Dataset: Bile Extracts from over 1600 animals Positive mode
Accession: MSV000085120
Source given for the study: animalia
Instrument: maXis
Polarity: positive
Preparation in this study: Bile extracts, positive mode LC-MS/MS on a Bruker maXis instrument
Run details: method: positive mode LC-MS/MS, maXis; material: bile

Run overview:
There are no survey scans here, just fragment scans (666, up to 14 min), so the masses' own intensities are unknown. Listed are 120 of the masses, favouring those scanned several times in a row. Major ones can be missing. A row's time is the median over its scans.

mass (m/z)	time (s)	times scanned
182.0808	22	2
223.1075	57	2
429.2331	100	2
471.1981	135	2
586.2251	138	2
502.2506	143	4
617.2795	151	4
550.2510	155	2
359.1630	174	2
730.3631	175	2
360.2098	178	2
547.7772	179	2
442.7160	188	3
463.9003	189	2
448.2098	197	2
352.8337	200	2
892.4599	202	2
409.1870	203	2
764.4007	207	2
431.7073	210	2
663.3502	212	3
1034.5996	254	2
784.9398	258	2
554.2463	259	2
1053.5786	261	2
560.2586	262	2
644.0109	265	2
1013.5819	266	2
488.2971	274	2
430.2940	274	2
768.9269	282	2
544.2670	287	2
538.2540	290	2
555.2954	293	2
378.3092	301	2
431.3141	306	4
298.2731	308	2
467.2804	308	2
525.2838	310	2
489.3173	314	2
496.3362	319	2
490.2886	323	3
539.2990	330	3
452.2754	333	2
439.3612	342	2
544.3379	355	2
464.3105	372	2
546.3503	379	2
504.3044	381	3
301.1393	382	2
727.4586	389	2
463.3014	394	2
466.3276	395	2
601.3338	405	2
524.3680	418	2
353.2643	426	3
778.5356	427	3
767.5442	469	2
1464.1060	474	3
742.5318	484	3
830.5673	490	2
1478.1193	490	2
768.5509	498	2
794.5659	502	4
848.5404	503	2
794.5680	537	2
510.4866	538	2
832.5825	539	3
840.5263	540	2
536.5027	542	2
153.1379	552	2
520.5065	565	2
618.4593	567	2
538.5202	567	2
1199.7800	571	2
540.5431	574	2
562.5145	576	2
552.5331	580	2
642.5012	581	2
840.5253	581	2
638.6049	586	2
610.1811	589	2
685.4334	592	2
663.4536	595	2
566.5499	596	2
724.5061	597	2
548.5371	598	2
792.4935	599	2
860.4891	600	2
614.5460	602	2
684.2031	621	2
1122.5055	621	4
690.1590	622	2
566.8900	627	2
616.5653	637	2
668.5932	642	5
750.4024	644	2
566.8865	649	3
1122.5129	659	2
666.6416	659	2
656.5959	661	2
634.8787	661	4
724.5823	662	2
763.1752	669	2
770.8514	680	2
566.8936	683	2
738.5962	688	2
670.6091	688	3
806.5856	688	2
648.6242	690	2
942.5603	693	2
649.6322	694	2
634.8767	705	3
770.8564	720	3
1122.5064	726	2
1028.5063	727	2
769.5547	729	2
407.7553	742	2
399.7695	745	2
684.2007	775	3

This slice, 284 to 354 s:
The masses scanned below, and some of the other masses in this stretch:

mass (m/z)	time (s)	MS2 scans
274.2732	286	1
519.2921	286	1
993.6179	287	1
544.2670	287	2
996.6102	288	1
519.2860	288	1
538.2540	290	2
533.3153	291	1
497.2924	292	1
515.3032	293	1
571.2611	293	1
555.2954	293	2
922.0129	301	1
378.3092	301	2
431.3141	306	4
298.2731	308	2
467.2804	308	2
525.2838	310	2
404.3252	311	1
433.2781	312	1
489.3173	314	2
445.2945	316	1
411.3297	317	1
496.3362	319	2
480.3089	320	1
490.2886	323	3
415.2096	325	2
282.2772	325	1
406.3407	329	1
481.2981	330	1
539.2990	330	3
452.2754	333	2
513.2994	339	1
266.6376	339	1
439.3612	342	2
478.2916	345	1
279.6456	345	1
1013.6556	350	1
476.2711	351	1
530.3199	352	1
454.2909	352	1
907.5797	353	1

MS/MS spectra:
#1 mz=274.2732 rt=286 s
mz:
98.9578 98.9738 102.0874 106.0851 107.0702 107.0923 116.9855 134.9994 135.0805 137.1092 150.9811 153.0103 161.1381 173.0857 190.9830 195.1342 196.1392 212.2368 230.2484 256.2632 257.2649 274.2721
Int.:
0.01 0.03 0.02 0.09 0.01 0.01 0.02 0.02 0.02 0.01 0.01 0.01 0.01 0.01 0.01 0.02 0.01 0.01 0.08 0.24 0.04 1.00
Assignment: Likely formula C16H35NO2 ([M+H]+, ion C16H36NO2+). Estimated probability 0.91.
Peak formulas, by exact mass: 106.0851 C4H12NO2+; 212.2368 C14H30N+ (loss of C2H6O2); 230.2484 C14H32NO+ (loss of C2H4O); 256.2632 C16H34NO+ (loss of H2O); 274.2721 C16H36NO2+ precursor
Structure candidates, most likely first: Palmitic acid, CCCCCCCCCCCCCCCC(=O)O as [M+NH4]+, p=0.11; Lauryldiethanolamine, CCCCCCCCCCCCN(CCO)CCO as [M+H]+, p=0.05; none of these, p=0.84

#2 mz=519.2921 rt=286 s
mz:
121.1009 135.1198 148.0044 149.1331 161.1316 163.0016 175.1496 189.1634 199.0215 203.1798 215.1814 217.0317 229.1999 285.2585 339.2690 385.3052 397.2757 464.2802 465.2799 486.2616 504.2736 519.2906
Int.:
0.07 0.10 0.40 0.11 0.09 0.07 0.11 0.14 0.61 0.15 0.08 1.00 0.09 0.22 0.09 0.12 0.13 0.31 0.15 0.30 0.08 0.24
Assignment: Likely formula C27H44O8 ([M+Na]+, ion C27H44NaO8+). Estimated probability 0.93.
Peak formulas, by exact mass: 121.1009 C9H13+; 149.1331 C11H17+; 161.1316 C12H17+; 189.1634 C14H21+; 203.1798 C15H23+; 285.2585 C21H33+; 339.2690 C24H35O+; 385.3052 C24H42NaO2+; 397.2757 C19H41O8+; 519.2906 C27H44NaO8+ precursor
Structure candidates for C27H44O8 [M+Na]+, most likely first: Pregnanediol glucuronide, CC(O)C1CCC2C3CCC4CC(OC5OC(C(=O)O)C(O)C(O)C5O)CCC4(C)C3CCC12C, p=0.44; CC1CC2CC(OC3OC(C(=O)O)C(O)C(O)C3O)CCC2(C)C2CCC3(C)C(CCC3(C)O)C12, p=0.04; none of these, p=0.52

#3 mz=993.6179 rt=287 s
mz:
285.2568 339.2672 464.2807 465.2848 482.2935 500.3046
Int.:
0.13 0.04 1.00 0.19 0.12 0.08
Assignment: Tentative composition C54H89O16+. This ion alone may not settle the call.

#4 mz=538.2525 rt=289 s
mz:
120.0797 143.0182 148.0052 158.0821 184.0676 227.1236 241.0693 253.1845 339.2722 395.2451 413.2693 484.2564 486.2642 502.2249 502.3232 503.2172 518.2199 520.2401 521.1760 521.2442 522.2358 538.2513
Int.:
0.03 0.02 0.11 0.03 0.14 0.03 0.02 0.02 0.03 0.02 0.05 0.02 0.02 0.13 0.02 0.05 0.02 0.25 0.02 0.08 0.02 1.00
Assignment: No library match. No formula scored well. Mass differences fit H2O to 520.2401, H2O + NH3 to 503.2172.

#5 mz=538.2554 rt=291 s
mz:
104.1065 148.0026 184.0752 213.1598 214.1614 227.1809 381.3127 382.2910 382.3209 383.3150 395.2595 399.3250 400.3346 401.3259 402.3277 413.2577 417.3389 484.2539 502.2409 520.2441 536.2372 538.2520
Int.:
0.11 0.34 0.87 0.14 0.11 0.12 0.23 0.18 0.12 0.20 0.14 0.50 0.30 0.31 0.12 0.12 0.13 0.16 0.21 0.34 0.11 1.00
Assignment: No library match. No formula scored well. Mass differences fit H2O to 520.2441. Small ions: 104.1065 C5H14NO+.

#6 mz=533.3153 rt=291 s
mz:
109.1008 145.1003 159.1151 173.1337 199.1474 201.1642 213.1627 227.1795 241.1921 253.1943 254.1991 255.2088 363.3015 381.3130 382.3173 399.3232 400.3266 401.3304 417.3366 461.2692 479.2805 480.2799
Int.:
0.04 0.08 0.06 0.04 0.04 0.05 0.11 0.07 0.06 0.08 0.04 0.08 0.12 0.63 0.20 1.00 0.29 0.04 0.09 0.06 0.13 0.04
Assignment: The ion is C27H49O8S+. This scan alone may not settle the call. Some main peaks are unassigned, so the spectrum may be mixed.

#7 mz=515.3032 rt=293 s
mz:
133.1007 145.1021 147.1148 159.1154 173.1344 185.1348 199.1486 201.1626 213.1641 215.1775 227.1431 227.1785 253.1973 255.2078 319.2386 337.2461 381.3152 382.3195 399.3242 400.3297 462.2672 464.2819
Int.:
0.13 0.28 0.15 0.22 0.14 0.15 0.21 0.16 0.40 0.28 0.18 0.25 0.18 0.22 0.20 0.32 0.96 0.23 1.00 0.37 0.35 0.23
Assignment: The ion is C27H47O7S+. Estimated probability 1.00.
Peak formulas, by exact mass: 133.1007 C10H13+; 159.1154 C12H15+; 173.1344 C10H21S+; 185.1348 C11H21S+; 199.1486 C15H19+; 201.1626 C15H21+; 213.1641 C16H21+; 215.1775 C16H23+; 227.1431 C16H19O+; 227.1785 C17H23+; 253.1973 C16H29S+; 255.2078 C19H27+; 319.2386 C24H31+; 381.3152 C24H45OS+

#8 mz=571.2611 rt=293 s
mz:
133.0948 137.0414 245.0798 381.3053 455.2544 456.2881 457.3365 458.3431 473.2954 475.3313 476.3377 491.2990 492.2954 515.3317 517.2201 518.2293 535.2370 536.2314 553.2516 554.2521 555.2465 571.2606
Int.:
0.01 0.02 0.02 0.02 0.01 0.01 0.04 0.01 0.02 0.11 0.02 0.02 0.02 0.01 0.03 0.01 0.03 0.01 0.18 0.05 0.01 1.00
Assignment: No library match. No formula scored well. Mass differences fit H2O to 553.2516, 2 H2O to 535.2370.

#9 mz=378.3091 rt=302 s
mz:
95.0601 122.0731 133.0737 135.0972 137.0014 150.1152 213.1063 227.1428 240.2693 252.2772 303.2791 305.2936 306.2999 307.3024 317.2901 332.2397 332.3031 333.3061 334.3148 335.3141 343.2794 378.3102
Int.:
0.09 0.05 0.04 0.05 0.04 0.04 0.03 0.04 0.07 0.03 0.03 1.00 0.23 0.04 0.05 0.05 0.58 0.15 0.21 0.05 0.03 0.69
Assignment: Likely formula C22H39N3O2 ([M+H]+, ion C22H40N3O2+). Estimated probability 0.93. Class: Carboxylic acids and derivatives.
Peak formulas, by exact mass: 95.0601 C5H7N2+; 240.2693 C16H34N+; 305.2936 C20H37N2+ (loss of C2H3NO2); 332.3031 C21H38N3+ (loss of CH2O2); 378.3102 C22H40N3O2+ precursor
Structure candidates for C22H39N3O2 [M+H]+, most likely first: CCCCCCCCCCCCCCCC1NC(C(=O)O)Cc2[nH]cnc21 (in silico), p=0.19; none of these, p=0.81

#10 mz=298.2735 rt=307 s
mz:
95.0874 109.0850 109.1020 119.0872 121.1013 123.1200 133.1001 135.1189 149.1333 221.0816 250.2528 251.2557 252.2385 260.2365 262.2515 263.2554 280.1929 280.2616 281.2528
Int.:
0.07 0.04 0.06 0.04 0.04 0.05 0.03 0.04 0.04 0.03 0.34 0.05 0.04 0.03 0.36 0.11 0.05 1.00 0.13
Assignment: Likely formula C18H35NO2 ([M+H]+, ion C18H36NO2+). Estimated probability 0.93.
Peak formulas, by exact mass: 109.1020 C8H13+; 121.1013 C9H13+; 250.2528 C17H32N+ (loss of CH4O2); 262.2515 C18H32N+ (loss of 2 H2O); 280.2616 C18H34NO+ (loss of H2O)

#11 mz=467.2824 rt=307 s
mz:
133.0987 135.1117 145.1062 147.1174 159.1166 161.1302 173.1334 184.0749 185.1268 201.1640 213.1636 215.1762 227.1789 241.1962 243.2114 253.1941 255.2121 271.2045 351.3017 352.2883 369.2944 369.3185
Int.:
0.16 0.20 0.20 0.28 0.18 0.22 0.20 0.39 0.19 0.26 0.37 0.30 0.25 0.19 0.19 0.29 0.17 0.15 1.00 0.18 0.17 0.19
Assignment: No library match. No formula scored well. Small ions: 159.1166 C12H15+, 147.1174 C11H15+, 135.1117 C5H15N2O2+.

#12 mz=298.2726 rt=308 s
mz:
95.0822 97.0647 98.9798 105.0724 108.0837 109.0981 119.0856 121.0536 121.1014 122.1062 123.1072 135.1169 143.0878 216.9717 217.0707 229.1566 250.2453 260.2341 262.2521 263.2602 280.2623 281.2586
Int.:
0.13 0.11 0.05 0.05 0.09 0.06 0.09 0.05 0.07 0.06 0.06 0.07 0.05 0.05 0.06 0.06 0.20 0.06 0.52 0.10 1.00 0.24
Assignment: Likely formula C18H35NO2 ([M+H]+, ion C18H36NO2+). Estimated probability 0.80.
Peak formulas, by exact mass: 97.0647 C6H9O+; 119.0856 C9H11+; 121.1014 C9H13+; 135.1169 C10H15+; 262.2521 C18H32N+ (loss of 2 H2O); 280.2623 C18H34NO+ (loss of H2O)

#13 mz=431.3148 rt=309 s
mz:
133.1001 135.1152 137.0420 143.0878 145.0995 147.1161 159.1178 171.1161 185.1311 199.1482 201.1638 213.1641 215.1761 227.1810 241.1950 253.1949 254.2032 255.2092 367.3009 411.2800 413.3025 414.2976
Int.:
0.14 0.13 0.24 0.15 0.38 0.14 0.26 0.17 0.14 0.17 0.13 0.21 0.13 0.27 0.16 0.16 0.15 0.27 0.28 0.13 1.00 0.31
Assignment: [M+H-2H2O]+ of C27H46O6; probably CC(CCCC(CO)C(=O)O)C1CCC2C3C(O)CC4CC(O)CCC4(C)C3CC(O)C12C or a near isomer. Estimated probability 0.82. Class: Steroids and steroid derivatives.
Peak formulas, by exact mass: 133.1001 C10H13+; 135.1152 C10H15+; 145.0995 C11H13+; 147.1161 C11H15+; 171.1161 C13H15+; 185.1311 C14H17+; 199.1482 C15H19+; 201.1638 C15H21+; 213.1641 C16H21+; 241.1950 C18H25+; 253.1949 C19H25+; 255.2092 C19H27+; 367.3009 C26H39O+ (loss of CH2O2 + H2O); 413.3025 C27H41O3+ (loss of H2O)
Structure candidates for C27H46O6 [M+H-2H2O]+, most likely first: CC(CCCC(CO)C(=O)O)C1CCC2C3C(O)CC4CC(O)CCC4(C)C3CC(O)C12C, p=0.29; CC(CCC(O)C(C)C(=O)O)C1CCC2C3C(O)CC4CC(O)CCC4(C)C3CC(O)C12C, p=0.07; CC(CC(O)CC(C)C1CCC2C3C(O)CC4CC(O)CCC4(C)C3CC(O)C12C)C(=O)O, p=0.04; none of these, p=0.60

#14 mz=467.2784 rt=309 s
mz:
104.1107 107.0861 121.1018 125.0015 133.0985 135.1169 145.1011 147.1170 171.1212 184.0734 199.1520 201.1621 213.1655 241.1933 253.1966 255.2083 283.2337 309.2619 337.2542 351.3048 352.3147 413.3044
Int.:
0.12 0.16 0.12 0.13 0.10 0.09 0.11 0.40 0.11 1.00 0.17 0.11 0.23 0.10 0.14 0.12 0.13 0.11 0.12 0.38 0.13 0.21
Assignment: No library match. No formula scored well. Small ions: 147.1170 C11H15+, 145.1011 C11H13+, 135.1169 C10H15+, 121.1018 C9H13+, 107.0861 C8H11+.

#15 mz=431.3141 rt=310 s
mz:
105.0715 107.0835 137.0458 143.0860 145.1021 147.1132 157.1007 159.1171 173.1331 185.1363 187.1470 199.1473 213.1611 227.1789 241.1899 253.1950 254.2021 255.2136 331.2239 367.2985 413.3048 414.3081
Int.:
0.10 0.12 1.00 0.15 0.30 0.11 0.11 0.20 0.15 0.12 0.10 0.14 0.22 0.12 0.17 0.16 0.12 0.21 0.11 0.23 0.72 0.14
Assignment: The ion is C27H43O4+. This scan alone may not settle the call.

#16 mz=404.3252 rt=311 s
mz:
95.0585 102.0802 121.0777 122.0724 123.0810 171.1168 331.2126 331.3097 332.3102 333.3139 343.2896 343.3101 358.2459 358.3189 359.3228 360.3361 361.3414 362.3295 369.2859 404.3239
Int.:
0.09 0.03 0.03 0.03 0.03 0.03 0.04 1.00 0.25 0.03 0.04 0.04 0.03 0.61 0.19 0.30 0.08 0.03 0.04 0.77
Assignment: Likely formula C24H41N3O2 ([M+H]+, ion C24H42N3O2+). Estimated probability 0.94. Class: Carboxylic acids and derivatives.
Peak formulas, by exact mass: 331.3097 C22H39N2+ (loss of C2H3NO2); 343.3101 C23H39N2+ (loss of CH3NO2); 358.3189 C23H40N3+ (loss of CH2O2); 360.3361 C23H42N3+ (loss of CO2); 404.3239 C24H42N3O2+ precursor
Structure candidates for C24H41N3O2 [M+H]+, most likely first: CCCCCCCCC=CCCCCCCCC1NC(C(=O)O)Cc2[nH]cnc21 (in silico), p=0.20; none of these, p=0.80

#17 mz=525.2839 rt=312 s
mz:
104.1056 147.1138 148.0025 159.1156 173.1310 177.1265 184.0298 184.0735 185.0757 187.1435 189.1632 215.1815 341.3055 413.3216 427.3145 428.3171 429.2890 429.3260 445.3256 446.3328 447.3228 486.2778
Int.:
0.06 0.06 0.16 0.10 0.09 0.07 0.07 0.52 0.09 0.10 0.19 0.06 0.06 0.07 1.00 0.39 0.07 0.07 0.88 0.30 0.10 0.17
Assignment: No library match. No formula scored well. Mass differences fit SO3 to 445.3256. Small ions: 104.1056 C5H14NO+.

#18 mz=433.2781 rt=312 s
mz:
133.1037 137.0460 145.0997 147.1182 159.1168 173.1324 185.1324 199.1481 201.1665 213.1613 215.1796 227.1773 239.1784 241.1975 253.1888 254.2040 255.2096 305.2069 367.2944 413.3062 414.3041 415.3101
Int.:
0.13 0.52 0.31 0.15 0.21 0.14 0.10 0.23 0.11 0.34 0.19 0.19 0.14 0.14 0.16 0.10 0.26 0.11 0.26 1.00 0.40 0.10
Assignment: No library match. No formula scored well. Small ions: 173.1324 C13H17+, 159.1168 C12H15+.

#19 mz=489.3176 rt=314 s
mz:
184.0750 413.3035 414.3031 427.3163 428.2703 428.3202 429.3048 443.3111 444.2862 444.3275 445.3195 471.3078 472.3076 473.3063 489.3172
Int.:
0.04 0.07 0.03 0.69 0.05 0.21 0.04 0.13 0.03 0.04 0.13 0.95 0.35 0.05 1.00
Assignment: Likely formula C27H46O6 ([M+Na]+, ion C27H46NaO6+). Estimated probability 0.88. Class: Steroids and steroid derivatives. This scan alone may not settle the call.
Peak formulas, by exact mass: 427.3163 C26H44NaO3+ (loss of CH2O3); 443.3111 C26H44NaO4+ (loss of CH2O2); 471.3078 C27H44NaO5+ (loss of H2O); 489.3172 C27H46NaO6+ precursor

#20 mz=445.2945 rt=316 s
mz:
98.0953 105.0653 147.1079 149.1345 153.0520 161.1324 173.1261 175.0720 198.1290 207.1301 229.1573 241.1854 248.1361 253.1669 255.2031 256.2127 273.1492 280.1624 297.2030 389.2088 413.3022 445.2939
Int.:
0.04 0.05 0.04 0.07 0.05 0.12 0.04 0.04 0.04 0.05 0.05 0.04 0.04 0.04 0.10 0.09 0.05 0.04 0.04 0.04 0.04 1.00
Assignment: Tentative composition C27H41O5+. This scan alone may not settle the call.

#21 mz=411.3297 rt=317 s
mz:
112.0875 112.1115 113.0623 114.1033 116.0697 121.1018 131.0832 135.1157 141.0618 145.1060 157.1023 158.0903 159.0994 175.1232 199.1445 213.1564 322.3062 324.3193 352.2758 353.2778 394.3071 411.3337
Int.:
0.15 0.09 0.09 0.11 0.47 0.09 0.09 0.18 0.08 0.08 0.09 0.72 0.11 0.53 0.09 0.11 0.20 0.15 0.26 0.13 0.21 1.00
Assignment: Likely formula C22H42N4O3 ([M+H]+, ion C22H43N4O3+). Estimated probability 0.80.
Peak formulas, by exact mass: 112.0875 C5H10N3+; 112.1115 C7H14N+; 116.0697 C5H10NO2+; 121.1018 C9H13+; 135.1157 C10H15+; 175.1232 C11H15N2+; 199.1445 C10H19N2O2+; 353.2778 C20H37N2O3+ (loss of C2H6N2); 394.3071 C22H40N3O3+ (loss of NH3); 411.3337 C22H43N4O3+ precursor

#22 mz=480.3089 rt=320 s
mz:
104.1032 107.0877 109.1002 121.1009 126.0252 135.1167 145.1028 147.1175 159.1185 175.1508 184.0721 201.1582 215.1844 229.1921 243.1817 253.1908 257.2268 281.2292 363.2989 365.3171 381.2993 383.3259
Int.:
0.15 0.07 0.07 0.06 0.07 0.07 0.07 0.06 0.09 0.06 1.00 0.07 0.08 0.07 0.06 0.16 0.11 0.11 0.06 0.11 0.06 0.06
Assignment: A weak lead: LPC 15:1, C23H46NO7P, [M+H]+. Estimated probability 0.59.
Peak formulas, by exact mass: 109.1002 C8H13+; 121.1009 C9H13+; 135.1167 C10H15+; 184.0721 C5H15NO4P+; 253.1908 C12H30O3P+; 257.2268 C19H29+; 363.2989 C20H44O3P+; 365.3171 C20H46O3P+; 381.2993 C23H41O4+

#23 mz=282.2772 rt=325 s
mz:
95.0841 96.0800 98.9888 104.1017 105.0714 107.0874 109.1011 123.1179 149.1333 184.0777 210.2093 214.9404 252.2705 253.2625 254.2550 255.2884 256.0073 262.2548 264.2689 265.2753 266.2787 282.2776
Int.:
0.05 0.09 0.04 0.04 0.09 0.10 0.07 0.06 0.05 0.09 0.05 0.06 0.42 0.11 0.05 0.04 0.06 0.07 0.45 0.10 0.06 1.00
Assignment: The ion is C18H36NO+.

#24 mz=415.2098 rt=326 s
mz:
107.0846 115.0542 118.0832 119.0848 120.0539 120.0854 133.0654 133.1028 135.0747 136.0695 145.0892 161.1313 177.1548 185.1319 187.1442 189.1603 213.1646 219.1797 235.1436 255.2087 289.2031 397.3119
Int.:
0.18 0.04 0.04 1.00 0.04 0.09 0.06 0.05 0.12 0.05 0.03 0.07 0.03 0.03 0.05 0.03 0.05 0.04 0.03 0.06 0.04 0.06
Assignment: Tentative composition C24H31O6+. Estimated probability 0.82.
Peak formulas, by exact mass: 107.0846 C8H11+; 119.0848 C9H11+; 133.0654 C9H9O+; 161.1313 C12H17+; 213.1646 C16H21+; 255.2087 C19H27+
Structure candidates for C24H30O6 [M+H]+, most likely first: CCc1ccc(C2OC3COC(c4ccc(CC)cc4)OC3C(C(O)CO)O2)cc1, p=0.07; Dimethyldibenzylidene sorbitol, Cc1ccc(C2OC3COC(c4ccc(C)c(C)c4)OC3C(C(O)CO)O2)cc1C, p=0.04; none of these, p=0.89

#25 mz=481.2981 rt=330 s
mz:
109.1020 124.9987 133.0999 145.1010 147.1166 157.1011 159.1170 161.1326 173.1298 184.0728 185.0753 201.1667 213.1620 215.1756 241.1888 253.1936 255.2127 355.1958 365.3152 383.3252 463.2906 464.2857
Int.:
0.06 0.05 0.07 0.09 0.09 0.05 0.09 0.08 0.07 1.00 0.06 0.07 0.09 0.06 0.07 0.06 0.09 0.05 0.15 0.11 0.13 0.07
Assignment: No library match. No formula scored well. Small ions: 161.1326 C12H17+, 159.1170 C12H15+, 157.1011 C12H13+, 147.1166 C11H15+, 145.1010 C11H13+, 109.1020 C8H13+.

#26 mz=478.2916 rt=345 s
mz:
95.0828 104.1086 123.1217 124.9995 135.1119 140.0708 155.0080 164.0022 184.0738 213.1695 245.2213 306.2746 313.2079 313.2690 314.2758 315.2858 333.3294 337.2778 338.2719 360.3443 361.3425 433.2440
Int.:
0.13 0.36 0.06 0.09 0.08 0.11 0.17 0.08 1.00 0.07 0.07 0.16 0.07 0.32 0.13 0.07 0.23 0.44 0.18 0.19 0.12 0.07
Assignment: The ion is C23H45NO7P+. This scan alone may not settle the call.

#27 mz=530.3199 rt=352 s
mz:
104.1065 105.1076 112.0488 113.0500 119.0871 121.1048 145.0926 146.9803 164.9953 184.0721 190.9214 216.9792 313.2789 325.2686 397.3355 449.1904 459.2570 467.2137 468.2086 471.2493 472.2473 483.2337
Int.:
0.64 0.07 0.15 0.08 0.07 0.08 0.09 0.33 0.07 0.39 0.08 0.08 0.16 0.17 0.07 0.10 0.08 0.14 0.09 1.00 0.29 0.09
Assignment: Likely the lipid LPC 17:1 (C25H50NO7P, [M+Na]+). Estimated probability 0.76.
Peak formulas, by exact mass: 104.1065 C5H14NO+; 146.9803 C2H5NaO4P+; 325.2686 C18H38NaO3+; 471.2493 C22H41NaO7P+ (loss of C3H9N)

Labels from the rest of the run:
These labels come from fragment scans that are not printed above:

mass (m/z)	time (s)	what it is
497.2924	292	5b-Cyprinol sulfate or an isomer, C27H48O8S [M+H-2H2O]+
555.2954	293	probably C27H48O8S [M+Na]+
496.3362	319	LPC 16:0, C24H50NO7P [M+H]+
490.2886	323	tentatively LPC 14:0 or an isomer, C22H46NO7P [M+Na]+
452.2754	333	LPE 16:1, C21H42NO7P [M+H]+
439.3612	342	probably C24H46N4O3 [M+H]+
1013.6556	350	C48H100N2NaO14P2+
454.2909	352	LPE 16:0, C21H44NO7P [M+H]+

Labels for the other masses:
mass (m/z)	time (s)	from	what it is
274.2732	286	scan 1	probably C16H35NO2 [M+H]+
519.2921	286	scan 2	probably C27H44O8 [M+Na]+
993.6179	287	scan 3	tentatively C54H89O16+
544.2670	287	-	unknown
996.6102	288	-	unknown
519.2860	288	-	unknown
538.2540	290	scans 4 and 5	unknown
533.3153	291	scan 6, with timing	probably [M+H]+ of the molecule that gives 555.2954 (C27H48O8S)
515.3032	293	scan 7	C27H47O7S+
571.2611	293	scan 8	unknown
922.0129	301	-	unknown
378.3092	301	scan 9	probably C22H39N3O2 [M+H]+
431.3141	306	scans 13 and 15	likely CC(CCCC(CO)C(=O)O)C1CCC2C3C(O)CC4CC(O)CCC4(C)C3CC(O)C12C or an isomer, C27H46O6 [M+H-2H2O]+
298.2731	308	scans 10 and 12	probably C18H35NO2 [M+H]+
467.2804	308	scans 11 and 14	unknown
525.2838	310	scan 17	unknown
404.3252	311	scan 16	probably C24H41N3O2 [M+H]+
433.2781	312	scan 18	unknown
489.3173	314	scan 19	probably C27H46O6 [M+Na]+
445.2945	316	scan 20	tentatively C27H41O5+
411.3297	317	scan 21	probably C22H42N4O3 [M+H]+
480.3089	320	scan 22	tentatively LPC 15:1, C23H46NO7P [M+H]+
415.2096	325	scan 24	tentatively C24H31O6+
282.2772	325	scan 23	probably C18H36NO+
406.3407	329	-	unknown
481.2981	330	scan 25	unknown
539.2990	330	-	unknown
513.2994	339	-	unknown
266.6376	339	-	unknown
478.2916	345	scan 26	probably C23H45NO7P+
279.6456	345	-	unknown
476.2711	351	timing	probably [M+Na]+ of the molecule that gives 454.2909 (LPE 16:0)
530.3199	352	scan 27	likely LPC 17:1, C25H50NO7P [M+Na]+
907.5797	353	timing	probably [2M+H]+ of the molecule that gives 454.2909 (LPE 16:0)

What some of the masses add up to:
- At 293 s, 2 masses probably come from one molecule, C27H48O8S: 555.2954 [M+Na]+ and 533.3153 [M+H]+.
- At 352 s, 3 masses probably come from one molecule, LPE 16:0 (C21H44NO7P): 454.2909 [M+H]+, 476.2711 [M+Na]+ and 907.5797 [2M+H]+.